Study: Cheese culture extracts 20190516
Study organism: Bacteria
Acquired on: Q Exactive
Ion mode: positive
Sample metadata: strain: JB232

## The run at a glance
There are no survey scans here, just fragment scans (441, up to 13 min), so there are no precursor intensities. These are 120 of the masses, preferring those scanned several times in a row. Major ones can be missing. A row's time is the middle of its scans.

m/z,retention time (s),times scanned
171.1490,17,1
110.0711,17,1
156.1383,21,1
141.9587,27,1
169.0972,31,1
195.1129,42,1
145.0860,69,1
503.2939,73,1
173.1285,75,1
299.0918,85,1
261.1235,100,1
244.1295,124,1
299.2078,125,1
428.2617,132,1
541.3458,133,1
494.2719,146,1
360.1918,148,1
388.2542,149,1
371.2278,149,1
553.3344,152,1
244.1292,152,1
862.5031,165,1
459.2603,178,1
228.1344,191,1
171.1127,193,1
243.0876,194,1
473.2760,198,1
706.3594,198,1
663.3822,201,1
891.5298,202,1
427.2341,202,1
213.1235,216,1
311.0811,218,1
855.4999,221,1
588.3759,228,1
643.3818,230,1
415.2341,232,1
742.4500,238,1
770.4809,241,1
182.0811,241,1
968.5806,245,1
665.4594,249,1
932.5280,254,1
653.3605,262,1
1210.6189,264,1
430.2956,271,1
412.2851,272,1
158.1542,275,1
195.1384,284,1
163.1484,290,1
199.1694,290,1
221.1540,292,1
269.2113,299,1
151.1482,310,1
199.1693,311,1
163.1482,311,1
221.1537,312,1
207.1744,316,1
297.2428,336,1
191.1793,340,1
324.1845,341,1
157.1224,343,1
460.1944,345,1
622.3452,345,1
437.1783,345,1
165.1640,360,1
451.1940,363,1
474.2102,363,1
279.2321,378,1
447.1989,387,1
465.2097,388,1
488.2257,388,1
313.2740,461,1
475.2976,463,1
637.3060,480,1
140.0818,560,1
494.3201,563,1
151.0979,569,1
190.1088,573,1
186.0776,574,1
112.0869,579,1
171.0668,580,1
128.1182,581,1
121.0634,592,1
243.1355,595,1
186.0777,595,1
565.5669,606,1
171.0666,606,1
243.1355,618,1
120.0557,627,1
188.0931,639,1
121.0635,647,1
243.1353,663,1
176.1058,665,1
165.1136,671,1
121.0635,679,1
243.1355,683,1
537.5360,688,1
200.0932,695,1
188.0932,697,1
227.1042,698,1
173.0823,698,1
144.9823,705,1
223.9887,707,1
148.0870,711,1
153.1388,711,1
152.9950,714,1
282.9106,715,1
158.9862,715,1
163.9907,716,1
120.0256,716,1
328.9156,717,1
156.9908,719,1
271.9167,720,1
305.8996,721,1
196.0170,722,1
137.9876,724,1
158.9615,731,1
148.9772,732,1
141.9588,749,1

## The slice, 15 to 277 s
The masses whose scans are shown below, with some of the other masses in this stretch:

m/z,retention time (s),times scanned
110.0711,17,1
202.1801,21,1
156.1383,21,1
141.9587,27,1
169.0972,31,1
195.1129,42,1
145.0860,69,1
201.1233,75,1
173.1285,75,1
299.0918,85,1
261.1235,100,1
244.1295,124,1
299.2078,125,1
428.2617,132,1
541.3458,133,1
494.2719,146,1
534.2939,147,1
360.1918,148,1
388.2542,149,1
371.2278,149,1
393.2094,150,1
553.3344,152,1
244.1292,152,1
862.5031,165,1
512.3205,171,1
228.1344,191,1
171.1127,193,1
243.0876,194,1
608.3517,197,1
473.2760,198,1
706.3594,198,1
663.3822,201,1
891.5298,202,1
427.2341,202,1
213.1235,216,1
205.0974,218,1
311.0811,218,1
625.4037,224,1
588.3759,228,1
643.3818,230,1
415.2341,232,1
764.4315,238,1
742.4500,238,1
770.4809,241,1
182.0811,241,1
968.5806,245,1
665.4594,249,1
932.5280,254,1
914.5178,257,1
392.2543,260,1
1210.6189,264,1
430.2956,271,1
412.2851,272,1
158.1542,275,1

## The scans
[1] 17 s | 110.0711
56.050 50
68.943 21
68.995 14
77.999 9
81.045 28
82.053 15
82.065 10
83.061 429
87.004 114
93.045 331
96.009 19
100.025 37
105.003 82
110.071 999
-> C5H8N3+; most likely C5H7N3 as [M+H]+. No structure assigned.
Peak formulas, by exact mass: 110.071 C5H8N3+ precursor | 93.045 C5H5N2+ loss of NH3 | 83.061 C4H7N2+ loss of HCN | 81.045 C4H5N2+ loss of CH3N | 56.050 C3H6N+ loss of C2H2N2
Candidates for C5H7N3 [M+H]+, with the chance of each: 0.07 2-(1H-imidazol-5-yl)ethenamine, NC=Cc1cnc[nH]1 | 0.04 3,4-diaminopyridine, N=c1cc[nH]cc1N | 0.89 something else

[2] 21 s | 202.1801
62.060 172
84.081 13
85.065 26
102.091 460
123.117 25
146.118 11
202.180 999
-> Tentatively 4-Hydroxy-1-(2-hydroxyethyl)-2,2,6,6-tetramethylpiperidine, CC1(C)CC(O)CC(C)(C)N1CCO or a related isomer (C11H23NO2, [M+H]+).
Peak formulas, by exact mass: 202.180 C11H24NO2+ precursor | 123.117 C9H15+ | 102.091 C5H12NO+ | 85.065 C5H9O+ | 62.060 C2H8NO+
Candidates for C11H23NO2 [M+H]+, with the chance of each: 0.39 4-Hydroxy-1-(2-hydroxyethyl)-2,2,6,6-tetramethylpiperidine, CC1(C)CC(O)CC(C)(C)N1CCO | 0.04 1-(2-hydroxyethyl)-2,2,5,6-tetramethylpiperidin-4-ol, CC1C(O)CC(C)(C)N(CCO)C1C | 0.04 1-(2-hydroxyethyl)-2,2,5,5-tetramethylpiperidin-4-ol, CC1(C)CN(CCO)C(C)(C)CC1O | 0.53 something else

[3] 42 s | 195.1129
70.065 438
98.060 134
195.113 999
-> Tentatively O=C1C2CCCN2C(=O)C2CCCN12 or a related isomer (C10H14N2O2, [M+H]+).
Peak formulas, by exact mass: 195.113 C10H15N2O2+ precursor | 98.060 C5H8NO+ loss of C5H7NO | 70.065 C4H8N+

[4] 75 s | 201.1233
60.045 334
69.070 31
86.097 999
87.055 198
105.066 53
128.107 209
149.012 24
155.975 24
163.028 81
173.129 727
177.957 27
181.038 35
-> C9H17N2O3+; most likely C9H16N2O3 as [M+H]+. No structure assigned.
Peak formulas, by exact mass: 173.129 C8H17N2O2+ loss of CO | 128.107 C7H14NO+ loss of C2H3NO2 | 105.066 C3H9N2O2+ loss of C6H8O | 87.055 C3H7N2O+ | 86.097 C5H12N+ | 60.045 C2H6NO+
Candidates for C9H16N2O3 [M+H]+, with the chance of each: 0.29 Cyclo-(Ile-Ser), CCC(C)C1NC(=O)C(CO)NC1=O | 0.19 CC(C)CC1N=C(O)C(CO)N=C1O | 0.52 something else

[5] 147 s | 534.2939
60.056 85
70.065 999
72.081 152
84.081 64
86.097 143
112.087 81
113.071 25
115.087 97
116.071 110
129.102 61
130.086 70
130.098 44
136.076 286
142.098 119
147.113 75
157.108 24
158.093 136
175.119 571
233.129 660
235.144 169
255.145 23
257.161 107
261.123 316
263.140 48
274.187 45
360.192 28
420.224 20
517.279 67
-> Low-mass fragments fit 158.093 C6H12N3O2+, 147.113 C6H15N2O2+, 142.098 C6H12N3O+, 136.076 C8H10NO+, 130.086 C6H12NO2+, 129.102 C6H13N2O+, 116.071 C5H10NO2+, 115.087 C5H11N2O+, 112.087 C5H10N3+, 86.097 C5H12N+, 84.081 C5H10N+, 72.081 C4H10N+, 70.065 C4H8N+. Often a marker: 136.076 (tyrosine immonium), 70.065 (proline immonium); isomers are possible.

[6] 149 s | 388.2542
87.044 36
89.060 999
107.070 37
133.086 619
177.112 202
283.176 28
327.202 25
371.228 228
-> Best structure, with high confidence: Octaethylene glycol, OCCOCCOCCOCCOCCOCCOCCOCCO (C16H34O9, [M+NH4]+).
Peak formulas, by exact mass: 371.228 C16H35O9+ loss of NH3 | 177.112 C8H17O4+ | 133.086 C6H13O3+ | 89.060 C4H9O2+
Candidates for C16H34O9 [M+NH4]+, with the chance of each: 0.91 Octaethylene glycol, OCCOCCOCCOCCOCCOCCOCCOCCO | 0.09 something else

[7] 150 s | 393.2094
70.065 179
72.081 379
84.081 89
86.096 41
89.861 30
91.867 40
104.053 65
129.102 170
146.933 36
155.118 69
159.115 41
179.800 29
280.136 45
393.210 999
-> Elutes with scan 6, and the two masses fit one molecule, C16H34O9, as [M+NH4]+ there and [M+Na]+ here. From this scan alone: Low-mass fragments fit 155.118 C8H15N2O+, 129.102 C6H13N2O+, 84.081 C5H10N+, 72.081 C4H10N+, 70.065 C4H8N+. Often a marker: 84.081 (lysine or pipecolate immonium), 70.065 (proline immonium); isomers are possible. Ranked ion formulas (unconfirmed): C14H29N6O7+, score 0.42.

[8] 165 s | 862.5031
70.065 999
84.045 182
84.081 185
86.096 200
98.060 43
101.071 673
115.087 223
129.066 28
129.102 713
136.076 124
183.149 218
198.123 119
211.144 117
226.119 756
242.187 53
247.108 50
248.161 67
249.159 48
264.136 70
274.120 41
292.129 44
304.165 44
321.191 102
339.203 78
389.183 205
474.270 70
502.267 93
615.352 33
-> Low-mass fragments fit 136.076 C8H10NO+, 129.102 C6H13N2O+, 115.087 C5H11N2O+, 101.071 C4H9N2O+, 86.096 C5H12N+, 84.081 C5H10N+, 84.045 C4H6NO+, 70.065 C4H8N+. Often a marker: 86.096 (leucine or isoleucine immonium), 84.081 (lysine or pipecolate immonium), 84.045 (glutamate or glutamine fragment); isomers are possible.

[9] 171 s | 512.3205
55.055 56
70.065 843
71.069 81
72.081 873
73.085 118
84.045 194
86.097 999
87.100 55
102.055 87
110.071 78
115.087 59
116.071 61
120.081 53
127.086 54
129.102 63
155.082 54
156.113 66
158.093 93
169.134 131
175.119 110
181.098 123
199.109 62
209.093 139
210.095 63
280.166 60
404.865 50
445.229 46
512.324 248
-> C23H42N7O6+; most likely C23H41N7O6 as [M+H]+. No structure assigned. A better scan would help confirm this.
Peak formulas, by exact mass: 512.324 C23H42N7O6+ precursor | 280.166 C14H22N3O3+ | 209.093 C10H13N2O3+ | 199.109 C9H15N2O3+ | 181.098 C9H13N2O2+ | 175.119 C6H15N4O2+ | 169.134 C9H17N2O+ | 158.093 C6H12N3O2+ | 156.113 C7H14N3O+ | 155.082 C7H11N2O2+ | 129.102 C6H13N2O+ | 127.086 C6H11N2O+ | 120.081 C8H10N+ | 116.071 C5H10NO2+ | 115.087 C5H11N2O+ | 110.071 C5H8N3+ | 102.055 C4H8NO2+ | 86.097 C5H12N+ | 84.045 C4H6NO+ | 72.081 C4H10N+ | 70.065 C4H8N+ | 55.055 C4H7+
Candidates for C23H41N7O6 [M+H]+, with the chance of each: 0.06 CC(C)CC(NC(=O)C(CC(C)C)NC(=O)C1CCC(=O)N1)C(=O)NC(CCCNC(=N)N)C(=O)O (in silico) | 0.05 CCC(C)C(NC(=O)C1CCC(=O)N1)C(=O)NC(CC(C)C)C(=O)NC(CCCNC(=N)N)C(=O)O (in silico) | 0.89 something else

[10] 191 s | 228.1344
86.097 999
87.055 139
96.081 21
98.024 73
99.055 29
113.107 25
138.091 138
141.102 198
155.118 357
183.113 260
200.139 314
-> Tentative composition C10H18N3O3+. The call may need more than this one scan.
Peak formulas, by exact mass: 200.139 C9H18N3O2+ loss of CO | 183.113 C9H15N2O2+ loss of CH3NO | 155.118 C8H15N2O+ loss of C2H3NO2 | 141.102 C7H13N2O+ loss of C3H5NO2 | 138.091 C8H12NO+ loss of C2H6N2O2 | 98.024 C4H4NO2+ | 87.055 C3H7N2O+ | 86.097 C5H12N+

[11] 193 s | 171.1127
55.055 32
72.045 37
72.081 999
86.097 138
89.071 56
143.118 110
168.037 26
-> C8H15N2O2+; most likely C8H14N2O2 as [M+H]+. No structure assigned.
Peak formulas, by exact mass: 143.118 C7H15N2O+ loss of CO | 89.071 C3H9N2O+ loss of C5H6O | 86.097 C5H12N+ loss of C3H3NO2 | 72.081 C4H10N+ loss of C4H5NO2
Candidates for C8H14N2O2 [M+H]+, with the chance of each: 0.35 2-methyl-5-propan-2-yl-2,5-dihydropyrazine-3,6-diol, CC1N=C(O)C(C(C)C)N=C1O | 0.65 something else

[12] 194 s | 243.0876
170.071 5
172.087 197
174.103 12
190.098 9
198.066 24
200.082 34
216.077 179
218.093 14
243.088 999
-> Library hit: lumichrome; C12H10N4O2; [M+H]+; c12nc3cc(C)c(C)cc3nc1nc(O)nc2O.
Peak formulas, by exact mass: 243.088 C12H11N4O2+ precursor | 216.077 C11H10N3O2+ loss of HCN | 200.082 C11H10N3O+ loss of HNCO | 198.066 C11H8N3O+ loss of CH3NO | 172.087 C10H10N3+ loss of C2HNO2

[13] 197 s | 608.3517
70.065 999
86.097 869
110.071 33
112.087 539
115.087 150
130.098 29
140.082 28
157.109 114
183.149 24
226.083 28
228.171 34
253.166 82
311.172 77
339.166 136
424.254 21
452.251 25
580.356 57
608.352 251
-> Tentative composition C27H46N9O7+.
Peak formulas, by exact mass: 608.352 C27H46N9O7+ precursor | 580.356 C26H46N9O6+ loss of CO | 339.166 C15H23N4O5+ | 311.172 C14H23N4O4+ | 157.109 C6H13N4O+ | 115.087 C5H11N2O+ | 112.087 C5H10N3+ | 86.097 C5H12N+ | 70.065 C4H8N+

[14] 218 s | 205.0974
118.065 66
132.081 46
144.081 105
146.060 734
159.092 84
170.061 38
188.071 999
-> Putatively Tryptophan (C11H12N2O2, [M+H]+): NC(Cc1c[nH]c2ccccc12)C(=O)O Ambiguous: O=C(O)CNCc1c[nH]c2ccccc12 fits too.
Peak formulas, by exact mass: 188.071 C11H10NO2+ loss of NH3 | 170.061 C11H8NO+ loss of H2O + NH3 | 159.092 C10H11N2+ loss of CH2O2 | 146.060 C9H8NO+ loss of C2H5NO | 144.081 C10H10N+ loss of CH3NO2 | 132.081 C9H10N+ loss of C2H3NO2 | 118.065 C8H8N+ loss of C3H5NO2

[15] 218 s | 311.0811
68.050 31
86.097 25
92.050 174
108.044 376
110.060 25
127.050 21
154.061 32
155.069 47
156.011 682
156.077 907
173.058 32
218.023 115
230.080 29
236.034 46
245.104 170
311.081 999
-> Neutral formula C12H14N4O4S ([M+H]+); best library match Sulfadimethoxine, SMILES COc1cc(NS(=O)(=O)c2ccc(N)cc2)nc(OC)n1. Could also be Sulfadoxine (COc1ncnc(NS(=O)(=O)c2ccc(N)cc2)c1OC).
Peak formulas, by exact mass: 311.081 C12H15N4O4S+ precursor | 245.104 C12H13N4O2+ loss of H2O2S | 218.023 C6H8N3O4S+ loss of C6H7N | 156.077 C6H10N3O2+ | 156.011 C6H6NO2S+ | 154.061 C6H8N3O2+ | 127.050 C5H7N2O2+ | 110.060 C6H8NO+ | 108.044 C6H6NO+ | 92.050 C6H6N+

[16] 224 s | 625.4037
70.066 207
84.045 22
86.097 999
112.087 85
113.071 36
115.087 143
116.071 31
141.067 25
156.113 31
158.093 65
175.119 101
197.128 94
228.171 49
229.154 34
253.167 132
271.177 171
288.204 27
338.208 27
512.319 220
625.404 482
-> C29H53N8O7+; most likely C29H52N8O7 as [M+H]+. No structure assigned.
Peak formulas, by exact mass: 625.404 C29H53N8O7+ precursor | 512.319 C23H42N7O6+ | 271.177 C12H23N4O3+ | 253.167 C12H21N4O2+ | 228.171 C11H22N3O2+ | 197.128 C10H17N2O2+ | 175.119 C6H15N4O2+ | 158.093 C6H12N3O2+ | 115.087 C5H11N2O+ | 112.087 C5H10N3+ | 86.097 C5H12N+ | 70.066 C4H8N+

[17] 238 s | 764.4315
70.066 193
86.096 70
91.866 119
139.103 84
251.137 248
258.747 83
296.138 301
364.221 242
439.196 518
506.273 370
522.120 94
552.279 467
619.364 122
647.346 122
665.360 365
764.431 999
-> Tentatively CCC(C)C(NC(=O)C(NC(=O)C1CCCN1C(=O)C(Cc1ccccc1)NC(=O)C1CCCN1C(=O)CN)C(C)CC)C(=O)NC(C(=O)O)C(C)C or a related isomer (C38H59N7O8, [M+Na]+). Class: Polypeptides.
Peak formulas, by exact mass: 764.431 C38H59N7NaO8+ precursor | 647.346 C36H47N4O7+ | 439.196 C21H28N4NaO5+ | 296.138 C15H19N3NaO2+ | 251.137 C11H20N2NaO3+ | 86.096 C5H12N+ | 70.066 C4H8N+
Candidates for C38H59N7O8 [M+Na]+, with the chance of each: 0.34 CCC(C)C(NC(=O)C(NC(=O)C1CCCN1C(=O)C(Cc1ccccc1)NC(=O)C1CCCN1C(=O)CN)C(C)CC)C(=O)NC(C(=O)O)C(C)C | 0.16 CCC(C)C(NC(=O)C1CCCN1C(=O)C(Cc1ccccc1)NC(=O)C1CCCN1C(=O)CN)C(=O)NC(CC(C)C)C(=O)NC(C(=O)O)C(C)C | 0.50 something else

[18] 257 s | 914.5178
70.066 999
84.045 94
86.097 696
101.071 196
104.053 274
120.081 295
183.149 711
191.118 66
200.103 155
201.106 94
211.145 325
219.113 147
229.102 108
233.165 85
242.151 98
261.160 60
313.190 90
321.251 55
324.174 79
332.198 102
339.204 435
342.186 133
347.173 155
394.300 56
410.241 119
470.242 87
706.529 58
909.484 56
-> Tentative composition C45H72N9O9S+. This ion alone may not settle the call.
Peak formulas, by exact mass: 394.300 C21H40N5S+ | 347.173 C18H19N8+ | 261.160 C15H21N2O2+ | 233.165 C14H21N2O+ | 191.118 C11H15N2O+ | 183.149 C10H19N2O+ | 120.081 C8H10N+ | 104.053 C4H10NS+ | 101.071 C4H9N2O+ | 86.097 C5H12N+ | 84.045 C4H6NO+ | 70.066 C4H8N+

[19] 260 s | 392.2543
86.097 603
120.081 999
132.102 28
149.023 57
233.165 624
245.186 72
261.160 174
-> Tentatively Phe-Leu-Ile, CCC(C)C(NC(=O)C(CC(C)C)NC(=O)C(N)Cc1ccccc1)C(=O)O or a related isomer (C21H33N3O4, [M+H]+). Class: Polypeptides.
Peak formulas, by exact mass: 261.160 C15H21N2O2+ | 245.186 C12H25N2O3+ | 233.165 C14H21N2O+ | 149.023 C8H5O3+ | 120.081 C8H10N+ | 86.097 C5H12N+

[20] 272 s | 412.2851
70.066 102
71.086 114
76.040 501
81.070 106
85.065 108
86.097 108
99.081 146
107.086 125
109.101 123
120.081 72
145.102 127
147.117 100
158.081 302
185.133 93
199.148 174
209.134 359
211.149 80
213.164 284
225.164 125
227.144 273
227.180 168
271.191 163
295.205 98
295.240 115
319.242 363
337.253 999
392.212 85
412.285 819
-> C26H38NO3+; most likely C26H41NO5 as [M+H-2H2O]+. No structure assigned. Class: Steroids and steroid derivatives.
Peak formulas, by exact mass: 412.285 C26H38NO3+ precursor | 337.253 C24H33O+ loss of C2H5NO2 | 319.242 C24H31+ loss of C2H7NO3 | 295.205 C21H27O+ | 227.180 C17H23+ | 227.144 C16H19O+ | 225.164 C17H21+ | 213.164 C16H21+ | 211.149 C16H19+ | 209.134 C16H17+ | 199.148 C15H19+ | 185.133 C14H17+ | 158.081 C7H12NO3+ | 147.117 C11H15+ | 145.102 C11H13+ | 120.081 C8H10N+ | 109.101 C8H13+ | 107.086 C8H11+ | 99.081 C6H11O+ | 86.097 C5H12N+ | 85.065 C5H9O+ | 81.070 C6H9+ | 76.040 C2H6NO2+ | 71.086 C5H11+ | 70.066 C4H8N+

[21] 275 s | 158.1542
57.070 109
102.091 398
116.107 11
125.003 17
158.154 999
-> C9H20NO+; most likely C9H19NO as [M+H]+. No structure assigned.
Peak formulas, by exact mass: 158.154 C9H20NO+ precursor | 102.091 C5H12NO+ loss of C4H8 | 57.070 C4H9+

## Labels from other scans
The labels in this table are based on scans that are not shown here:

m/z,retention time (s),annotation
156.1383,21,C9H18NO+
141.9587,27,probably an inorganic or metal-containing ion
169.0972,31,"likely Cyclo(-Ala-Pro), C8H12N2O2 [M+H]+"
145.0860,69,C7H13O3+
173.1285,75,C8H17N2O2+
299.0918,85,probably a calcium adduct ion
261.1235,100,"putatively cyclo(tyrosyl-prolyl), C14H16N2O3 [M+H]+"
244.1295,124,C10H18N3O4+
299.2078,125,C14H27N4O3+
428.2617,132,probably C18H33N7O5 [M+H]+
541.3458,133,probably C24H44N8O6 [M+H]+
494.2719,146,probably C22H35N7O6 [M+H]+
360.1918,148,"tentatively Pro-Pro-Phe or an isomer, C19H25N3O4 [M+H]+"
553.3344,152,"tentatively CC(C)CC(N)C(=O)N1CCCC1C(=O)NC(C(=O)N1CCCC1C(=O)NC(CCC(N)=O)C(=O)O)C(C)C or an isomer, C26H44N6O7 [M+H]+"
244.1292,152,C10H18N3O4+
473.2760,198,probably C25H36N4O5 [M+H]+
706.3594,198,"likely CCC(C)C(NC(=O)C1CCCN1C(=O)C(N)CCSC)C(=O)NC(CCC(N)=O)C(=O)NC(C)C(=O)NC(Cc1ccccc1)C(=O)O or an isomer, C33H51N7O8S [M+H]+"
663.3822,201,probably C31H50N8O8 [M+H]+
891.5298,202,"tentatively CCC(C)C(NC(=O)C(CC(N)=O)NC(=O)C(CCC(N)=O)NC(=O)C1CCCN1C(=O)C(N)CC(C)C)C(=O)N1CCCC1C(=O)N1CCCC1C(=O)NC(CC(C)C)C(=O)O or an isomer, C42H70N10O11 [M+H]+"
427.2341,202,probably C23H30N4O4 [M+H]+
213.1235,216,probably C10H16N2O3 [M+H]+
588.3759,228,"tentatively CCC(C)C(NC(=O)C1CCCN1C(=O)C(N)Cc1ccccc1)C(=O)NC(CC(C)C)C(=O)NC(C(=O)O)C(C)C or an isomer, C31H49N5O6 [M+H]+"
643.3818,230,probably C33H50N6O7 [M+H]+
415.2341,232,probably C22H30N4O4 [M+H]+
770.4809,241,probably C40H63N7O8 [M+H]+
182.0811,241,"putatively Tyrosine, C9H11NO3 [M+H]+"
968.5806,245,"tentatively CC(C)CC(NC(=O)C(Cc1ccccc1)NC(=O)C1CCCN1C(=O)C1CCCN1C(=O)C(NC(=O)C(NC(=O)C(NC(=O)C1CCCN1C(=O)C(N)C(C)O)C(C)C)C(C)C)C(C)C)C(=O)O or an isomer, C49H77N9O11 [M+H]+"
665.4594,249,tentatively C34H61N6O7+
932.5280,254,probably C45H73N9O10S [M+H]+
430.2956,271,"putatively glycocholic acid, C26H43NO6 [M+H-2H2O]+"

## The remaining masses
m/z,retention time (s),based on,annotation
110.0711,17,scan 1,probably C5H7N3 [M+H]+
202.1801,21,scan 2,"tentatively 4-Hydroxy-1-(2-hydroxyethyl)-2,2,6,6-tetramethylpiperidine or an isomer, C11H23NO2 [M+H]+, usually a lab contaminant"
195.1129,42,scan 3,"tentatively O=C1C2CCCN2C(=O)C2CCCN12 or an isomer, C10H14N2O2 [M+H]+"
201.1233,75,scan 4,probably C9H16N2O3 [M+H]+
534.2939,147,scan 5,not assigned
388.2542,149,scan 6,"Octaethylene glycol, C16H34O9 [M+NH4]+, usually a lab contaminant"
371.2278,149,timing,"probably [M+H]+ of the molecule that gives 388.2542 (Octaethylene glycol), usually a lab contaminant"
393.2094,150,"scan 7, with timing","probably [M+Na]+ of the molecule that gives 388.2542 (Octaethylene glycol), usually a lab contaminant"
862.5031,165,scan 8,not assigned
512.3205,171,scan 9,probably C23H41N7O6 [M+H]+
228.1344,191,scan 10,tentatively C10H18N3O3+
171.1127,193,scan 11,probably C8H14N2O2 [M+H]+
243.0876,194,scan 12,"putatively lumichrome, C12H10N4O2 [M+H]+"
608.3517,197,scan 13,tentatively C27H46N9O7+
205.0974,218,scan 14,"putatively Tryptophan or an isomer, C11H12N2O2 [M+H]+"
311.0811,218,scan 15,"putatively Sulfadimethoxine or an isomer, C12H14N4O4S [M+H]+, often an added standard"
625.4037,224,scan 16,probably C29H52N8O7 [M+H]+
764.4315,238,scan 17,"tentatively CCC(C)C(NC(=O)C(NC(=O)C1CCCN1C(=O)C(Cc1ccccc1)NC(=O)C1CCCN1C(=O)CN)C(C)CC)C(=O)NC(C(=O)O)C(C)C or an isomer, C38H59N7O8 [M+Na]+"
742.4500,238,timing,probably [M+H]+ of the molecule that gives 764.4315 (C38H59N7O8)
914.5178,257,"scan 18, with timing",probably [M+H-H2O]+ of the molecule that gives 932.5280 (C45H73N9O10S)
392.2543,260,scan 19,"tentatively Phe-Leu-Ile or an isomer, C21H33N3O4 [M+H]+"
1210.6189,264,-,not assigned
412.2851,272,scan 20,probably C26H41NO5 [M+H-2H2O]+
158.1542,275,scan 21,probably C9H19NO [M+H]+

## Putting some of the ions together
- At 149 s, 3 masses probably come from one molecule, Octaethylene glycol (C16H34O9), usually a lab contaminant: 388.2542 [M+NH4]+, 371.2278 [M+H]+ and 393.2094 [M+Na]+.
- At 238 s, 2 masses probably come from one molecule, tentatively CCC(C)C(NC(=O)C(NC(=O)C1CCCN1C(=O)C(Cc1ccccc1)NC(=O)C1CCCN1C(=O)CN)C(C)CC)C(=O)NC(C(=O)O)C(C)C or an isomer (C38H59N7O8): 764.4315 [M+Na]+ and 742.4500 [M+H]+.
- At 254 s, 2 masses probably come from one molecule, C45H73N9O10S: 932.5280 [M+H]+ and 914.5178 [M+H-H2O]+.